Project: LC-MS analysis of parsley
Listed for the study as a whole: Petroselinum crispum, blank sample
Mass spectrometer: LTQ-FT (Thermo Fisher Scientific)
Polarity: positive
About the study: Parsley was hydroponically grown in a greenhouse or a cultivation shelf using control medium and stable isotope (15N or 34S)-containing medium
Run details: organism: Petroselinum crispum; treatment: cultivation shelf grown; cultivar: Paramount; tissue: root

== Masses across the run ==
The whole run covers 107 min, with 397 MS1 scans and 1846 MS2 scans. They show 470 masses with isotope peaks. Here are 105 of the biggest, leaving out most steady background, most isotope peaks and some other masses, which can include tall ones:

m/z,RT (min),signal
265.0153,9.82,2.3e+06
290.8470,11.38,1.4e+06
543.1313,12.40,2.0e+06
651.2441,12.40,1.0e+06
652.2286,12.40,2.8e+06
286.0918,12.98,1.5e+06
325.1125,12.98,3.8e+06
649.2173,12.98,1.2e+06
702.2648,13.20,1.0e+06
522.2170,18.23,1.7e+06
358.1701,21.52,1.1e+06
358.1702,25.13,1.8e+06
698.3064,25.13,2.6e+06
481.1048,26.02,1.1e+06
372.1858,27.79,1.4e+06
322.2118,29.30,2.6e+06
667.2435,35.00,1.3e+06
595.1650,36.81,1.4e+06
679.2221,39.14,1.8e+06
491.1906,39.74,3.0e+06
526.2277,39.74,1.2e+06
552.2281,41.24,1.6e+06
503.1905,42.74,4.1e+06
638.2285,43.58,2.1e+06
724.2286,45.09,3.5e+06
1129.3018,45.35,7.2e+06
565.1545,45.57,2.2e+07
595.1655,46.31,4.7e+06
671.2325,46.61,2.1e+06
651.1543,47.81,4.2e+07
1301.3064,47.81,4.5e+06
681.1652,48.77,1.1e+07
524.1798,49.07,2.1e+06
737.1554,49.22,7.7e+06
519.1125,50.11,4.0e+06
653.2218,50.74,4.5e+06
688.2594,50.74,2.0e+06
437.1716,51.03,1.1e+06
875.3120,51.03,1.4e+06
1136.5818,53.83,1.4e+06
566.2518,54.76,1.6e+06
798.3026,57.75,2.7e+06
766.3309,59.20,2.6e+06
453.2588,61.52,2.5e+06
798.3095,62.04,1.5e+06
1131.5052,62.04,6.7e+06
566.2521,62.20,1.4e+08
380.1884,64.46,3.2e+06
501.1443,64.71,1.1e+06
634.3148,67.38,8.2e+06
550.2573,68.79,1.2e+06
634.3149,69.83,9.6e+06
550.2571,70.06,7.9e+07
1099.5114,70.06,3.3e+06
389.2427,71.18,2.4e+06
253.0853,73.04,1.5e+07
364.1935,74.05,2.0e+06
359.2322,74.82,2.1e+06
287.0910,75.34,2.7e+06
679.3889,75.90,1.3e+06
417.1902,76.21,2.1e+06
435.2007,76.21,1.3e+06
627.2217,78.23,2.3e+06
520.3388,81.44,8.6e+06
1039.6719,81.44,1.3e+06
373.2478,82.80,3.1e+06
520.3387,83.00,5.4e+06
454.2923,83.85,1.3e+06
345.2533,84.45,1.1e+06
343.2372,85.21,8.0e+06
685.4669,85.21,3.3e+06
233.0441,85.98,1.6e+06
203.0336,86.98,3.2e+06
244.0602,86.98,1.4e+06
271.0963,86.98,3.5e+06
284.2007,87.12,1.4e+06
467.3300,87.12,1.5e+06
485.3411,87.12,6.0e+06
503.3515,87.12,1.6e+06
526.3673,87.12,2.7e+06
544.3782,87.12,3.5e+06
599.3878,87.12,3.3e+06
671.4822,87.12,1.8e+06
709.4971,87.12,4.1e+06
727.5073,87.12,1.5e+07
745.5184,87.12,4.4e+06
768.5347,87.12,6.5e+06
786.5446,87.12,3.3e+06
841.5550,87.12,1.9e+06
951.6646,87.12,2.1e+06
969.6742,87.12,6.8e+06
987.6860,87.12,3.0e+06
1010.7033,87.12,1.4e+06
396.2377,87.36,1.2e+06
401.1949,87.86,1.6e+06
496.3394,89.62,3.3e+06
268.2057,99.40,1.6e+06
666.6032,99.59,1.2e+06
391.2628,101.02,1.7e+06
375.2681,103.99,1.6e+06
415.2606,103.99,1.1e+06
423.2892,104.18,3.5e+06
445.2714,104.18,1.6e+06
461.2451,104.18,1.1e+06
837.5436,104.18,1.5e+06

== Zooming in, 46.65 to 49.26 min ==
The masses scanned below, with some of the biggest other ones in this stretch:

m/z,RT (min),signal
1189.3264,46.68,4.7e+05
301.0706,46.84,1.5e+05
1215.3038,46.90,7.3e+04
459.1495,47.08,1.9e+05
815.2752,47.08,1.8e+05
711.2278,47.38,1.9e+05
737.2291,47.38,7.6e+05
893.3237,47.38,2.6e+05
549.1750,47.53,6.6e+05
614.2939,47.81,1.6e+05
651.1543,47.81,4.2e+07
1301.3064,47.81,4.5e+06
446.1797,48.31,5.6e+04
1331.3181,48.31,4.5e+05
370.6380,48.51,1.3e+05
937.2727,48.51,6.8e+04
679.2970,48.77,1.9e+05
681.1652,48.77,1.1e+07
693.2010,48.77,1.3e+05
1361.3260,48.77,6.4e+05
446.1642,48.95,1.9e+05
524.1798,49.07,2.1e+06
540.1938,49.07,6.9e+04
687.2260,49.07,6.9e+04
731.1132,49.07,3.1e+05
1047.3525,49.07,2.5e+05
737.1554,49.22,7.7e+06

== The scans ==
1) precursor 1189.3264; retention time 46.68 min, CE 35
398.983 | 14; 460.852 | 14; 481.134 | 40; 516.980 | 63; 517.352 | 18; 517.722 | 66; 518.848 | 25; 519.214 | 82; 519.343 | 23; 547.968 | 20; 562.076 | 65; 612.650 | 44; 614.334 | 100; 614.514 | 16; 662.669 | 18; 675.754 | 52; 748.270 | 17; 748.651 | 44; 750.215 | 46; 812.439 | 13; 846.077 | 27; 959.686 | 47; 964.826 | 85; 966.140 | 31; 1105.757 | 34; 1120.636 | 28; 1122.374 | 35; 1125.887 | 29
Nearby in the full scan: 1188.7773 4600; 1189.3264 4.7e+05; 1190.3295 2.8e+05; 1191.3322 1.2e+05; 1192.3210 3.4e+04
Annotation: Best ion formula, uncertain: C54H61O30+. This scan alone may not settle the call. Some main peaks are unassigned, so the spectrum may be mixed.

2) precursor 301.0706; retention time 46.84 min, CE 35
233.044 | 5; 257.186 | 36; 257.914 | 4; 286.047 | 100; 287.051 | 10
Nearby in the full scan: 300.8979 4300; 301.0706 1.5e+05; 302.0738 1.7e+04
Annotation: Ion formula C16H13O6+; adduct and structure open. Likely class: Flavonoids.
Peak assignments: 233.044 C12H9O5+ (loss of C4H4O) | 286.047 C15H10O6+•

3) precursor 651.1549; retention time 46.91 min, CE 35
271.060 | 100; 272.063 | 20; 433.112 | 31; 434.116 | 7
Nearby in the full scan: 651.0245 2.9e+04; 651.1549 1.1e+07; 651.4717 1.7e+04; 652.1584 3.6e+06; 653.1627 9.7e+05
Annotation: Best ion formula, uncertain: C29H31O17+.
Chance of each structure: Apigenin 7-O-(6''-malonyl-apiosyl-glucoside), O=C(O)CC(=O)OCC1OC(OCC2OC(Oc3cc(O)c4c(=O)cc(-c5ccc(O)cc5)oc4c3)C(O)C(O)C2O)C(O)C1O as [M+H]+ 0.16 | O=C(O)CC(=O)OCC1OC(Oc2cc3c(O)cc(O)cc3[o+]c2-c2ccc(O)cc2)C(OC2OCC(O)C(O)C2O)C(O)C1O as [M]+ 0.04 | Malonylapiin, O=C(O)CC(=O)OCC1OC(Oc2cc(O)c3c(=O)cc(-c4ccc(O)cc4)oc3c2)C(OC2OCC(O)(CO)C2O)C(O)C1O as [M+H]+ 0.03 | other 0.77
Peak assignments: 271.060 C15H11O5+ | 433.112 C21H21O10+

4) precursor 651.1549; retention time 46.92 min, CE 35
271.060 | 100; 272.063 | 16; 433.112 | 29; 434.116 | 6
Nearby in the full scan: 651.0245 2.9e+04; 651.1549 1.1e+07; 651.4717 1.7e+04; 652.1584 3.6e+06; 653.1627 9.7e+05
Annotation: Ion formula C29H31O17+; adduct and structure open.
Chance of each structure: Apigenin 7-O-(6''-malonyl-apiosyl-glucoside), O=C(O)CC(=O)OCC1OC(OCC2OC(Oc3cc(O)c4c(=O)cc(-c5ccc(O)cc5)oc4c3)C(O)C(O)C2O)C(O)C1O as [M+H]+ 0.18 | O=C(O)CC(=O)OCC1OC(Oc2cc3c(O)cc(O)cc3[o+]c2-c2ccc(O)cc2)C(OC2OCC(O)C(O)C2O)C(O)C1O as [M]+ 0.04 | Malonylapiin, O=C(O)CC(=O)OCC1OC(Oc2cc(O)c3c(=O)cc(-c4ccc(O)cc4)oc3c2)C(OC2OCC(O)(CO)C2O)C(O)C1O as [M+H]+ 0.04 | other 0.74
Peak assignments: 271.060 C15H11O5+ | 433.112 C21H21O10+

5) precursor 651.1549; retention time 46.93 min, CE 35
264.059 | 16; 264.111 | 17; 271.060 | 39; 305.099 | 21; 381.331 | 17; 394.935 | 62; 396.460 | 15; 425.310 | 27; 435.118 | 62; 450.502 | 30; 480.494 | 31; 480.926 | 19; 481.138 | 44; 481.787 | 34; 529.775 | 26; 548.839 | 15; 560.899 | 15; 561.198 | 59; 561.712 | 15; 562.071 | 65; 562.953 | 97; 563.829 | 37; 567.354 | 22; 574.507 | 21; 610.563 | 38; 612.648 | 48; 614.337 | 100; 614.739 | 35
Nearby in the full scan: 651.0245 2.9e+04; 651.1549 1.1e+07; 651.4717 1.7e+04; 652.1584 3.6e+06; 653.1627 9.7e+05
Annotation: Ion formula C29H31O17+; adduct and structure open. This scan alone may not settle the call. Some main peaks are unassigned, so the spectrum may be mixed.

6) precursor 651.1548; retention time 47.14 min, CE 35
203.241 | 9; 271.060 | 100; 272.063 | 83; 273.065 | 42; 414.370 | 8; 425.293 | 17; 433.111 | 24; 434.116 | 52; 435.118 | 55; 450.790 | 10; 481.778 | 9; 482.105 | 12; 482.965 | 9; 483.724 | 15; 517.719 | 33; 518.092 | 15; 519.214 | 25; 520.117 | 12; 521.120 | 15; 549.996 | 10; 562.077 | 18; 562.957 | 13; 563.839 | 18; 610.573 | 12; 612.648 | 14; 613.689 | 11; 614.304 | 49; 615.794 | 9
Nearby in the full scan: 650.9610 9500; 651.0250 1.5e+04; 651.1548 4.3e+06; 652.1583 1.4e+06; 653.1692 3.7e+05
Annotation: Best ion formula, uncertain: C29H31O17+. Some main peaks are unassigned, so the spectrum may be mixed.

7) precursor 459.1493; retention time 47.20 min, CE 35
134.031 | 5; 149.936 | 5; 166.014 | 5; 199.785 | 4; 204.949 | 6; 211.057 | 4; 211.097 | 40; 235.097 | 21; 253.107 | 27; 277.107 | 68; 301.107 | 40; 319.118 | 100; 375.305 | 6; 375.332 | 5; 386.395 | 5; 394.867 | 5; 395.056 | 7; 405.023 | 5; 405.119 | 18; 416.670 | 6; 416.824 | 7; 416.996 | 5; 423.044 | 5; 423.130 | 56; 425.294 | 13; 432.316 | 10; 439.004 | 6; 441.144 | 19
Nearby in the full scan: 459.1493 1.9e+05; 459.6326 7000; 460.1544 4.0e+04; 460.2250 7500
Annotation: Best ion formula, uncertain: C20H27O12+.
Peak assignments: 211.097 C11H15O4+ | 235.097 C13H15O4+ | 253.107 C13H17O5+ | 277.107 C15H17O5+ (loss of C5H10O7) | 301.107 C17H17O5+ | 319.118 C17H19O6+ (loss of C3H8O6) | 405.119 C20H21O9+ (loss of 3 H2O) | 423.130 C20H23O10+ (loss of 2 H2O)

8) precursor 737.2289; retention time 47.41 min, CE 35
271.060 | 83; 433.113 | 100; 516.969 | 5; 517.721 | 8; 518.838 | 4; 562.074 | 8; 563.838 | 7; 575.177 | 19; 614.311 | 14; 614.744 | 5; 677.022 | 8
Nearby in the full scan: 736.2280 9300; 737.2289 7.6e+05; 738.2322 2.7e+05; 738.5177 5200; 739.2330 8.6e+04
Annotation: Best ion formula, uncertain: C34H41O18+.
Peak assignments: 271.060 C15H11O5+ | 433.113 C21H21O10+ | 575.177 C28H31O13+ (loss of C6H10O5)

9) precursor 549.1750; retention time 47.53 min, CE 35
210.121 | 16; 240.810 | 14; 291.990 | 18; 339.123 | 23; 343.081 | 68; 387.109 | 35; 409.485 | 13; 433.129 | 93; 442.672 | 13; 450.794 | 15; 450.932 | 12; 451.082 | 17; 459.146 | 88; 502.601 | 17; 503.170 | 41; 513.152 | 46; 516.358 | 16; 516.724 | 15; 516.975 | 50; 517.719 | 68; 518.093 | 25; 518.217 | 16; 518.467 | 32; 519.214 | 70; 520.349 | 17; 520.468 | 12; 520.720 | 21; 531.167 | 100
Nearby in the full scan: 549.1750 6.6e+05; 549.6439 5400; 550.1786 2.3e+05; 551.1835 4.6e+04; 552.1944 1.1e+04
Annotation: Best ion formula, uncertain: C30H29O10+. Some main peaks are unassigned, so the spectrum may be mixed.

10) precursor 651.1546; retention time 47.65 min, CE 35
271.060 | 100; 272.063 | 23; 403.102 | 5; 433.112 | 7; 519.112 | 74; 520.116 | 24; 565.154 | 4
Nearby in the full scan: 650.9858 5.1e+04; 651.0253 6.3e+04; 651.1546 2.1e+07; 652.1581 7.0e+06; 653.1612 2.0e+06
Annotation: C29H31O17+; most likely C29H30O17 as [M+H]+. No structure assigned.
Peak assignments: 271.060 C15H11O5+ | 403.102 C20H19O9+ | 433.112 C21H21O10+ | 519.112 C24H23O13+ (loss of C5H8O4) | 565.154 C26H29O14+ (loss of C3H2O3)

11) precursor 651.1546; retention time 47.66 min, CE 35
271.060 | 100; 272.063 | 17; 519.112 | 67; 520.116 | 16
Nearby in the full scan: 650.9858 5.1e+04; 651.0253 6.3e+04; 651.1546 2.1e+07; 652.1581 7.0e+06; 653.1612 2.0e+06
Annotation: C29H31O17+; most likely C29H30O17 as [M+H]+. No structure assigned.
Peak assignments: 271.060 C15H11O5+ | 519.112 C24H23O13+ (loss of C5H8O4)

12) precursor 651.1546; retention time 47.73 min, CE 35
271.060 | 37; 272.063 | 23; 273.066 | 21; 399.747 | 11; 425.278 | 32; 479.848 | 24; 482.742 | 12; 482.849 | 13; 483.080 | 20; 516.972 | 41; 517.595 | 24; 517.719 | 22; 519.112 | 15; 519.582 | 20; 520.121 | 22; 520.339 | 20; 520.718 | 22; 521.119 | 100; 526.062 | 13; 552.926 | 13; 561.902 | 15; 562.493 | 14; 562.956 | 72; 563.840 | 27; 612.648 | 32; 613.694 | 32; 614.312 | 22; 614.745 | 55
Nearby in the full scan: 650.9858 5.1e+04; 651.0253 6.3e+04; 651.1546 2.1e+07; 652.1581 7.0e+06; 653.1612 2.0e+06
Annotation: Best ion formula, uncertain: C29H31O17+. Some main peaks are unassigned, so the spectrum may be mixed.

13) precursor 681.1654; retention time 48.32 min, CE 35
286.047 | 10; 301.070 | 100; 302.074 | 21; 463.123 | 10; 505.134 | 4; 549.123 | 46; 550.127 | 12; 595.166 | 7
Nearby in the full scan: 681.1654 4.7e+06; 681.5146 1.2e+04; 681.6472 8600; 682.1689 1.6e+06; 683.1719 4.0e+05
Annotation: C30H33O18+; most likely C30H32O18 as [M+H]+. No structure assigned.
Peak assignments: 286.047 C15H10O6+• | 301.070 C16H13O6+ | 463.123 C22H23O11+ | 505.134 C24H25O12+ (loss of C6H8O6) | 549.123 C25H25O14+ (loss of C5H8O4) | 595.166 C27H31O15+ (loss of C3H2O3)

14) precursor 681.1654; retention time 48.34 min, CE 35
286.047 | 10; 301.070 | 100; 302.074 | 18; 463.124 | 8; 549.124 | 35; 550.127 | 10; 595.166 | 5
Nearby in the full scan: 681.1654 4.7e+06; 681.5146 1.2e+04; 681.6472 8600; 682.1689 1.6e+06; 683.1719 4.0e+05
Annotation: C30H33O18+; most likely C30H32O18 as [M+H]+. No structure assigned.
Peak assignments: 301.070 C16H13O6+ | 463.124 C22H23O11+ | 549.124 C25H25O14+ (loss of C5H8O4) | 595.166 C27H31O15+ (loss of C3H2O3)

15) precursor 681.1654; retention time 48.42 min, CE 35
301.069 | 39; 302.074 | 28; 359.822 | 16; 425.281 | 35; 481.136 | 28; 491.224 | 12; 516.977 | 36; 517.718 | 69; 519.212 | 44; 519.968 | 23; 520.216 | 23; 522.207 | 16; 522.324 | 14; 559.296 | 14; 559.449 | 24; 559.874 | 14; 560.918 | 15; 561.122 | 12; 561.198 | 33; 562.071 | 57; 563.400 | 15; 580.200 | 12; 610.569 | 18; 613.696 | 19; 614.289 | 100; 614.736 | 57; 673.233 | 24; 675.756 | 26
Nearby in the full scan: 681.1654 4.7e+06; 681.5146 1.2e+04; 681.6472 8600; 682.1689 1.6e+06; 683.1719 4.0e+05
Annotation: Best ion formula, uncertain: C30H33O18+. Some main peaks are unassigned, so the spectrum may be mixed.

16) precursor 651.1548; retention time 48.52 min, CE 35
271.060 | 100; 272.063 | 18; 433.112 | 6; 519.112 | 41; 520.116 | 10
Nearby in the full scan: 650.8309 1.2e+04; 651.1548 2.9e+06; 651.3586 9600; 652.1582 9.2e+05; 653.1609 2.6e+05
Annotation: C29H31O17+; most likely C29H30O17 as [M+H]+. No structure assigned.
Peak assignments: 271.060 C15H11O5+ | 433.112 C21H21O10+ | 519.112 C24H23O13+ (loss of C5H8O4)

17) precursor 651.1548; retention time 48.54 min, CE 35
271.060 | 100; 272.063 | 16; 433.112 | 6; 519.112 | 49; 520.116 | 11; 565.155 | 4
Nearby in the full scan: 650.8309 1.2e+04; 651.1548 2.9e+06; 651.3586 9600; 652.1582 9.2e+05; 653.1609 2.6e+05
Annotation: C29H31O17+; most likely C29H30O17 as [M+H]+. No structure assigned.
Peak assignments: 271.060 C15H11O5+ | 433.112 C21H21O10+ | 519.112 C24H23O13+ (loss of C5H8O4) | 565.155 C26H29O14+ (loss of C3H2O3)

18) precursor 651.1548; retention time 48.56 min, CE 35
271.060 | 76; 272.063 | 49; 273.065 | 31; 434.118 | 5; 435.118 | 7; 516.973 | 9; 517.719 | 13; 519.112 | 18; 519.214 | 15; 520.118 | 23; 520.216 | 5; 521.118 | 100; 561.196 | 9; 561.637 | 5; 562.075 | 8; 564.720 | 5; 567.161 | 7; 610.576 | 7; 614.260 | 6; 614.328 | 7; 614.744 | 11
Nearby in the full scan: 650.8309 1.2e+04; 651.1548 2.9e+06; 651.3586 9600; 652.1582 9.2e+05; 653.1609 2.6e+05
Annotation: Best ion formula, uncertain: C29H31O17+.

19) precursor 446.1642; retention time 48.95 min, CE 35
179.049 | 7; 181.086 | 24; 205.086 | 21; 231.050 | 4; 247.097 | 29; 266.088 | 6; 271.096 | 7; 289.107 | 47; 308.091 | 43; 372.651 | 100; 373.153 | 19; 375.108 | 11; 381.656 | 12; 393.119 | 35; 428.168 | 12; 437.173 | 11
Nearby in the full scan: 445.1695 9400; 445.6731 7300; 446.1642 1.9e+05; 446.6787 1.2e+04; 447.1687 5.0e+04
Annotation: Ion formula C19H28NO11+; adduct and structure open. This scan alone may not settle the call.

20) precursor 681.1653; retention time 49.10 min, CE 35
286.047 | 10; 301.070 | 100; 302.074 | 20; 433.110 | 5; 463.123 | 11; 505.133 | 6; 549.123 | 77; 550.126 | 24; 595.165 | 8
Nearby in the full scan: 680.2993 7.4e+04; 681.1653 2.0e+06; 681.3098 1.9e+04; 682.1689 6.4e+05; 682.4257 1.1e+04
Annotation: C30H33O18+; most likely C30H32O18 as [M+H]+. No structure assigned.
Peak assignments: 301.070 C16H13O6+ | 463.123 C22H23O11+ | 505.133 C24H25O12+ (loss of C6H8O6) | 549.123 C25H25O14+ (loss of C5H8O4) | 595.165 C27H31O15+ (loss of C3H2O3)

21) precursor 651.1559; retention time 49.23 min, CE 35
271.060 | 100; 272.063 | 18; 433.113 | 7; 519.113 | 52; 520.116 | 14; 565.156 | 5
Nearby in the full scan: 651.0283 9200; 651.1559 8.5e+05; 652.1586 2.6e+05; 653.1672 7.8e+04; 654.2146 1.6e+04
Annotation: C29H31O17+; most likely C29H30O17 as [M+H]+. No structure assigned.
Peak assignments: 271.060 C15H11O5+ | 433.113 C21H21O10+ | 519.113 C24H23O13+ (loss of C5H8O4) | 565.156 C26H29O14+ (loss of C3H2O3)

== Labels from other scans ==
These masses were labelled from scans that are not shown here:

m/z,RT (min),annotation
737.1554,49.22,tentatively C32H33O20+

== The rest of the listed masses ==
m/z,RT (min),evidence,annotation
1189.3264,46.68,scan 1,tentatively C54H61O30+ (the spectrum may be mixed)
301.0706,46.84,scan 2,C16H13O6+
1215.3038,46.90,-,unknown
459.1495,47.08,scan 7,tentatively C20H27O12+
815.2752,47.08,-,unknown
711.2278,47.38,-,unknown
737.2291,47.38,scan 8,tentatively C34H41O18+
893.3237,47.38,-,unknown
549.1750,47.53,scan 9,tentatively C30H29O10+ (the spectrum may be mixed)
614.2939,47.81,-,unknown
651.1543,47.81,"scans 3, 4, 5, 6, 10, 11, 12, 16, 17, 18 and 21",probably C29H30O17 [M+H]+
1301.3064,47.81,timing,probably [2M+H]+ of the molecule that gives 651.1543 (C29H30O17)
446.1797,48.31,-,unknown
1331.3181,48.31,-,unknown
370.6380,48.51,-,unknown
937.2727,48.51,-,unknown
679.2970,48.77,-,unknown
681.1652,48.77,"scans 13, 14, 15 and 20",probably C30H32O18 [M+H]+
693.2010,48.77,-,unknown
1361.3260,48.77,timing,probably [2M+H]+ of the molecule that gives 681.1652 (C30H32O18)
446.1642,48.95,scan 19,probably C19H28NO11+
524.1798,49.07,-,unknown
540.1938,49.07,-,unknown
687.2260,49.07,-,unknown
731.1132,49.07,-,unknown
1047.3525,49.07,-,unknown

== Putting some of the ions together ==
- At 47.81 min, 2 masses probably come from one molecule, C29H30O17: 651.1543 [M+H]+ and 1301.3064 [2M+H]+.
- At 48.77 min, 2 masses probably come from one molecule, C30H32O18: 681.1652 [M+H]+ and 1361.3260 [2M+H]+.